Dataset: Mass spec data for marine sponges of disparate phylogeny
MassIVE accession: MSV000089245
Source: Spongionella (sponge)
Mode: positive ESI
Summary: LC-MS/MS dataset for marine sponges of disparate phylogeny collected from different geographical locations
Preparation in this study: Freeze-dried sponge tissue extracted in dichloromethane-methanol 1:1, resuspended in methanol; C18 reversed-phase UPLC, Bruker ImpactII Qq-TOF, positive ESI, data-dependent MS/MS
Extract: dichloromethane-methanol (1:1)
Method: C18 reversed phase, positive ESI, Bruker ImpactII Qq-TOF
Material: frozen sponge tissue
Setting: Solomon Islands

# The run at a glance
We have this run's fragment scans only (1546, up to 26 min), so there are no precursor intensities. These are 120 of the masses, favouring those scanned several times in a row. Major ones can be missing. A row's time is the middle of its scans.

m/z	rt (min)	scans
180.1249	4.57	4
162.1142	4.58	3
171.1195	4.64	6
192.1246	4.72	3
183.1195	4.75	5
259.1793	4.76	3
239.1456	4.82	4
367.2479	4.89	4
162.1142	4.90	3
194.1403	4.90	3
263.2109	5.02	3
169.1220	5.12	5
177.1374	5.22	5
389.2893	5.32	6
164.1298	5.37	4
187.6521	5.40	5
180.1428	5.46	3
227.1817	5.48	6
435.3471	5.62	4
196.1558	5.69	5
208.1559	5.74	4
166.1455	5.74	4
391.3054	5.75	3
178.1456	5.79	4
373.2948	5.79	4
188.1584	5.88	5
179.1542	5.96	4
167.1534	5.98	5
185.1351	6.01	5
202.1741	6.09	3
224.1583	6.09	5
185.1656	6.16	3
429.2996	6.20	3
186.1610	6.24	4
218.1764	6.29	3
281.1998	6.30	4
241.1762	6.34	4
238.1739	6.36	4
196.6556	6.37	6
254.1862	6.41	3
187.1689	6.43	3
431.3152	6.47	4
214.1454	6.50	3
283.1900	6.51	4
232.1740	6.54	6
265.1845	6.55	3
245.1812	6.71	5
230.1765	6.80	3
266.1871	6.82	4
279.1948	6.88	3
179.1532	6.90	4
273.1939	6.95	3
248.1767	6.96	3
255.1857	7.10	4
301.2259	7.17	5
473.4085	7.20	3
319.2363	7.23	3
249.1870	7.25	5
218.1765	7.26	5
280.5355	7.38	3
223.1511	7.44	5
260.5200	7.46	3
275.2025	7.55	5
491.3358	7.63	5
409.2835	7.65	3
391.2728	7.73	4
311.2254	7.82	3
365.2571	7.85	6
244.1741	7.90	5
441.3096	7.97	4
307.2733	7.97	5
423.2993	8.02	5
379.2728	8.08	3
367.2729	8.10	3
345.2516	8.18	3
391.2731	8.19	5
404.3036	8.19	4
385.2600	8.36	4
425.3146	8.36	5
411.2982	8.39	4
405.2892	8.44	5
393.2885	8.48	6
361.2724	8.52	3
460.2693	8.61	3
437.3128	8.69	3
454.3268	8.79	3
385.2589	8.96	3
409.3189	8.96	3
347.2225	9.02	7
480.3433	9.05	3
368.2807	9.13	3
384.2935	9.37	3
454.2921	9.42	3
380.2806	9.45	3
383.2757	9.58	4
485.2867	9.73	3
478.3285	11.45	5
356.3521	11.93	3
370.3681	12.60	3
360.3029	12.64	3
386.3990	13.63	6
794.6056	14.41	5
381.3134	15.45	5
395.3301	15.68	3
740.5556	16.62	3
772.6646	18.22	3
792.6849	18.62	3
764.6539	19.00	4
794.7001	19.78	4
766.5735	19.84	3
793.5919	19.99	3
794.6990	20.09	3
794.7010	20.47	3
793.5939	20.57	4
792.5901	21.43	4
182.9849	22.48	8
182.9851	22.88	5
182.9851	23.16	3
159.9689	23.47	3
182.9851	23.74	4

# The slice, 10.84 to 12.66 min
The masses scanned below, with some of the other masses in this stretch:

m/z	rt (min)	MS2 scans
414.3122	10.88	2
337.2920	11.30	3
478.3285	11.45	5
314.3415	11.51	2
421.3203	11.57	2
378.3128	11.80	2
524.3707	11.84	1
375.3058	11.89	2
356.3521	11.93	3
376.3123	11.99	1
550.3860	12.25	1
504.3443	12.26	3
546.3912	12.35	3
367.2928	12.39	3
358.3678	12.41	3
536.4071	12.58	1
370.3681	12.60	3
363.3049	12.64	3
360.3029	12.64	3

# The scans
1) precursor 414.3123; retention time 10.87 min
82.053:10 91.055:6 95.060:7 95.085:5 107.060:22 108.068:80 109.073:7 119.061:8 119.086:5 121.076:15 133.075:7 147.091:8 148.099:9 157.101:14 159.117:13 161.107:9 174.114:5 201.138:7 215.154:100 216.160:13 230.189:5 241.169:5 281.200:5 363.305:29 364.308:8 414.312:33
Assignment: Small ions: 159.117 C12H15+, 157.101 C12H13+, 95.085 C7H11+, 95.060 C5H7N2+, 91.055 C7H7+.

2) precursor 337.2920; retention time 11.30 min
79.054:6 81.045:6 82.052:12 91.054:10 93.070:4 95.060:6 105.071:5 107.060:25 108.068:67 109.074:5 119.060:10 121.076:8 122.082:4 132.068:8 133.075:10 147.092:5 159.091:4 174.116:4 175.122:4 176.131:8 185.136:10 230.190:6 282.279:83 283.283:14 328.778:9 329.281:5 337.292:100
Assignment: Small ions: 119.060 C7H7N2+, 107.060 C6H7N2+, 105.071 C8H9+, 95.060 C5H7N2+, 93.070 C7H9+, 91.054 C7H7+, 81.045 C4H5N2+, 79.054 C6H7+.

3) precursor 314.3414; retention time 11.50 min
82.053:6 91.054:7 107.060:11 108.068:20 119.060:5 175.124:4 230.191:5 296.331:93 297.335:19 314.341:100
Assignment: Ion formula C20H44NO+; adduct and structure open. (p = 0.91).
Chance of each structure for C20H43NO [M+H]+: 18-(dimethylamino)octadecan-7-ol, CCCCCCC(O)CCCCCCCCCCCN(C)C (0.12); 18-(dimethylamino)octadecan-2-ol, CC(O)CCCCCCCCCCCCCCCCN(C)C (0.06); Paecilaminol, CCC(C)CC(C)CCCCCCCCCCC(O)C(C)N (0.03); none of these (0.79)
Annotated peaks: 296.331 C20H42N+ (loss of H2O); 314.341 C20H44NO+ (precursor)

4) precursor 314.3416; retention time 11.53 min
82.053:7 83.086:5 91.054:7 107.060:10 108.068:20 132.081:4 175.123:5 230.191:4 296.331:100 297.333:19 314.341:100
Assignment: Ion formula C20H44NO+; adduct and structure open. (p = 0.96).
Chance of each structure for C20H43NO [M+H]+: Paecilaminol, CCC(C)CC(C)CCCCCCCCCCC(O)C(C)N (0.20); 18-(dimethylamino)octadecan-7-ol, CCCCCCC(O)CCCCCCCCCCCN(C)C (0.08); 18-(ethylamino)octadecan-2-ol, CCNCCCCCCCCCCCCCCCCC(C)O (0.04); none of these (0.68)
Annotated peaks: 83.086 C6H11+; 296.331 C20H42N+ (loss of H2O); 314.341 C20H44NO+ (precursor)

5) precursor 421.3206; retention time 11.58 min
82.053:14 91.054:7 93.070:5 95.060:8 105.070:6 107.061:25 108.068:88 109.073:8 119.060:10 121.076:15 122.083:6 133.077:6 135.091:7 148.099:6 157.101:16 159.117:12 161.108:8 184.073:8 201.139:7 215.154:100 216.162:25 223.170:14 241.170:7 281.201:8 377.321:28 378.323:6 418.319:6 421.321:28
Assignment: Small ions: 159.117 C12H15+, 157.101 C12H13+, 105.070 C8H9+, 95.060 C5H7N2+, 93.070 C7H9+, 91.054 C7H7+. Tentative formulas, best first: C28H41N2O+, score 0.29.

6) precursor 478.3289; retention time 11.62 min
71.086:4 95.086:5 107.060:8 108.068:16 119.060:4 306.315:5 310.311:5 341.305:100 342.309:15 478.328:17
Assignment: Small ions: 107.060 C6H7N2+, 95.086 C7H11+.

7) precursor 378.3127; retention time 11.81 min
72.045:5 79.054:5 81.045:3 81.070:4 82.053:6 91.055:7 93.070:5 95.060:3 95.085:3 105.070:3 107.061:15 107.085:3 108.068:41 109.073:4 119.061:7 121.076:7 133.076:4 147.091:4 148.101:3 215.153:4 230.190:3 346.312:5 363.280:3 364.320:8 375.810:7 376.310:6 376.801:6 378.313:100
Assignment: Small ions: 105.070 C8H9+, 95.085 C7H11+, 95.060 C5H7N2+, 93.070 C7H9+, 91.055 C7H7+, 81.070 C6H9+, 81.045 C4H5N2+, 79.054 C6H7+, 72.045 C3H6NO+. Possible markers: 91.055 (benzyl or tropylium).

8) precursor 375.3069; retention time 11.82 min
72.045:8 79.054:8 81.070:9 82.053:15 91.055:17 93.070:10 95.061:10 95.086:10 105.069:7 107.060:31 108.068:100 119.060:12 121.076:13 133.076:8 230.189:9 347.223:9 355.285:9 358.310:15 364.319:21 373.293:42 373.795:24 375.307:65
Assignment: Small ions: 119.060 C7H7N2+, 95.086 C7H11+, 95.061 C5H7N2+, 93.070 C7H9+, 91.055 C7H7+, 81.070 C6H9+, 72.045 C3H6NO+. Possible markers: 91.055 (benzyl or tropylium).

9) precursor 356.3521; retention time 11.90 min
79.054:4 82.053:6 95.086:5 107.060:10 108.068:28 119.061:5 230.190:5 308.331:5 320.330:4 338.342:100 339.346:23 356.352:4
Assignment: Ion formula C22H46NO2+; adduct and structure open. (p = 0.99).
Chance of each structure for C22H45NO2 [M+H]+: N-butyl-12-hydroxyoctadecanamide, CCCCCCC(O)CCCCCCCCCCC(=O)NCCCC (0.08); none of these (0.92)
Annotated peaks: 79.054 C6H7+; 95.086 C7H11+; 308.331 C21H42N+ (loss of CH4O2); 320.330 C22H42N+ (loss of 2 H2O); 338.342 C22H44NO+ (loss of H2O); 356.352 C22H46NO2+ (precursor)

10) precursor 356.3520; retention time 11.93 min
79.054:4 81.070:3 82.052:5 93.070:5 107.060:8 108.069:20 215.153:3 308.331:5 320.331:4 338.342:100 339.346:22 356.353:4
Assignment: Ion formula C22H46NO2+; adduct and structure open. (p = 0.99).
Annotated peaks: 79.054 C6H7+; 93.070 C7H9+; 308.331 C21H42N+ (loss of CH4O2); 320.331 C22H42N+ (loss of 2 H2O); 338.342 C22H44NO+ (loss of H2O); 356.353 C22H46NO2+ (precursor)

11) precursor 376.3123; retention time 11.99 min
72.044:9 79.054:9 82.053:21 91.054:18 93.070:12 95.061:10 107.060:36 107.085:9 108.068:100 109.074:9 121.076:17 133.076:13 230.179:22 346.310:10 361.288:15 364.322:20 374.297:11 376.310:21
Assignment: Small ions: 107.085 C8H11+, 95.061 C5H7N2+, 93.070 C7H9+, 91.054 C7H7+, 79.054 C6H7+, 72.044 C3H6NO+. Possible markers: 91.054 (benzyl or tropylium).

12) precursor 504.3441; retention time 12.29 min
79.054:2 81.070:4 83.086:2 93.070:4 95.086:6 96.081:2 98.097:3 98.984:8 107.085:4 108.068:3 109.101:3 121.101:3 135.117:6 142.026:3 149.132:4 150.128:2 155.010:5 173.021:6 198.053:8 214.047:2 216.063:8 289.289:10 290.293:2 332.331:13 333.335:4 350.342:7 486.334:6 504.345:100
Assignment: Tentatively the lipid LPE O-21:3 (C26H50NO6P, [M+H]+). (p = 0.78).
Annotated peaks: 79.054 C6H7+; 81.070 C6H9+; 83.086 C6H11+; 93.070 C7H9+; 95.086 C7H11+; 96.081 C6H10N+; 98.097 C6H12N+; 98.984 H4O4P+; 107.085 C8H11+; 109.101 C8H13+; 121.101 C9H13+; 135.117 C10H15+; 142.026 C2H9NO4P+; 149.132 C11H17+; 150.128 C10H16N+; 155.010 C3H8O5P+; 173.021 C3H10O6P+; 198.053 C5H13NO5P+; 214.047 C5H13NO6P+; 216.063 C5H15NO6P+; 289.289 C21H37+; 332.331 C23H42N+; 350.342 C23H44NO+; 486.334 C26H49NO5P+ (loss of H2O); 504.345 C26H51NO6P+ (precursor)

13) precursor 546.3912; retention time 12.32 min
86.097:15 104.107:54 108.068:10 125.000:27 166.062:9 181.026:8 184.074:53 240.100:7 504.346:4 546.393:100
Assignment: Tentatively the lipid LPC O-21:3 (C29H56NO6P, [M+H]+). (p = 0.54).
Annotated peaks: 86.097 C5H12N+; 104.107 C5H14NO+; 125.000 C2H6O4P+; 166.062 C5H13NO3P+; 181.026 C5H10O5P+; 184.074 C5H15NO4P+; 504.346 C26H51NO6P+ (loss of C3H6); 546.393 C29H57NO6P+ (precursor)

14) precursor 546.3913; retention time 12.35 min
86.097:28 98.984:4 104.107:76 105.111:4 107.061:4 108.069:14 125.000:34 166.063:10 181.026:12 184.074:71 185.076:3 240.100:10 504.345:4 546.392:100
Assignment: Tentatively the lipid LPC O-21:3 (C29H56NO6P, [M+H]+). (p = 0.54).
Annotated peaks: 86.097 C5H12N+; 98.984 H4O4P+; 104.107 C5H14NO+; 125.000 C2H6O4P+; 166.063 C5H13NO3P+; 181.026 C5H10O5P+; 184.074 C5H15NO4P+; 504.345 C26H51NO6P+ (loss of C3H6); 546.392 C29H57NO6P+ (precursor)

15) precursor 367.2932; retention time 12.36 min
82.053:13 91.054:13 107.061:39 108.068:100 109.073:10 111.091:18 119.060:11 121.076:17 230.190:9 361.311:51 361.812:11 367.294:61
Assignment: Small ions: 111.091 C6H11N2+, 91.054 C7H7+.

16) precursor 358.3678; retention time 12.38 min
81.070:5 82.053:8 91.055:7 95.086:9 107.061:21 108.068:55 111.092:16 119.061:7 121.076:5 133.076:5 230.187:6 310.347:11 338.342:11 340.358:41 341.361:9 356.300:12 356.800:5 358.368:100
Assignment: Best ion formula, uncertain: C22H48NO2+.

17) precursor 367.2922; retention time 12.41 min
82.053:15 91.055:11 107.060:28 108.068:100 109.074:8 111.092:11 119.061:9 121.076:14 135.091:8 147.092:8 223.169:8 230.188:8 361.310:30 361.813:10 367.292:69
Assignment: Small ions: 111.092 C6H11N2+, 91.055 C7H7+. Tentative formulas, best first: C21H39N2O3+, score 0.19.

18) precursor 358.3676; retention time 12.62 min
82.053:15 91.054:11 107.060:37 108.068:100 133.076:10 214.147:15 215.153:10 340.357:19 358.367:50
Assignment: Ion formula C22H48NO2+; adduct and structure open. This scan alone may not settle the call. Much of the strong signal is not assigned to this ion.

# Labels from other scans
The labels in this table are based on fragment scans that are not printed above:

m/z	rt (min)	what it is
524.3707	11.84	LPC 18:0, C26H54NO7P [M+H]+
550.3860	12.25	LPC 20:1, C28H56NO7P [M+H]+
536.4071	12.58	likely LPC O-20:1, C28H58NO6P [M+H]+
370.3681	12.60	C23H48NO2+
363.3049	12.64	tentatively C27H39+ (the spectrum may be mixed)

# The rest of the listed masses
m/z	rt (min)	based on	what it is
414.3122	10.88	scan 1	unknown
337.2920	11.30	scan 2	unknown
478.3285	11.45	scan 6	unknown
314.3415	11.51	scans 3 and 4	C20H44NO+
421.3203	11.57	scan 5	unknown
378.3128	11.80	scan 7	unknown
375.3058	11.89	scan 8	unknown
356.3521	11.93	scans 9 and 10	C22H46NO2+
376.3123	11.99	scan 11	unknown
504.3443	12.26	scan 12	tentatively LPE O-21:3, C26H50NO6P [M+H]+
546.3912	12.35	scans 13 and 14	tentatively LPC O-21:3, C29H56NO6P [M+H]+
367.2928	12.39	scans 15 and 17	unknown
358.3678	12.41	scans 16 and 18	tentatively C22H48NO2+
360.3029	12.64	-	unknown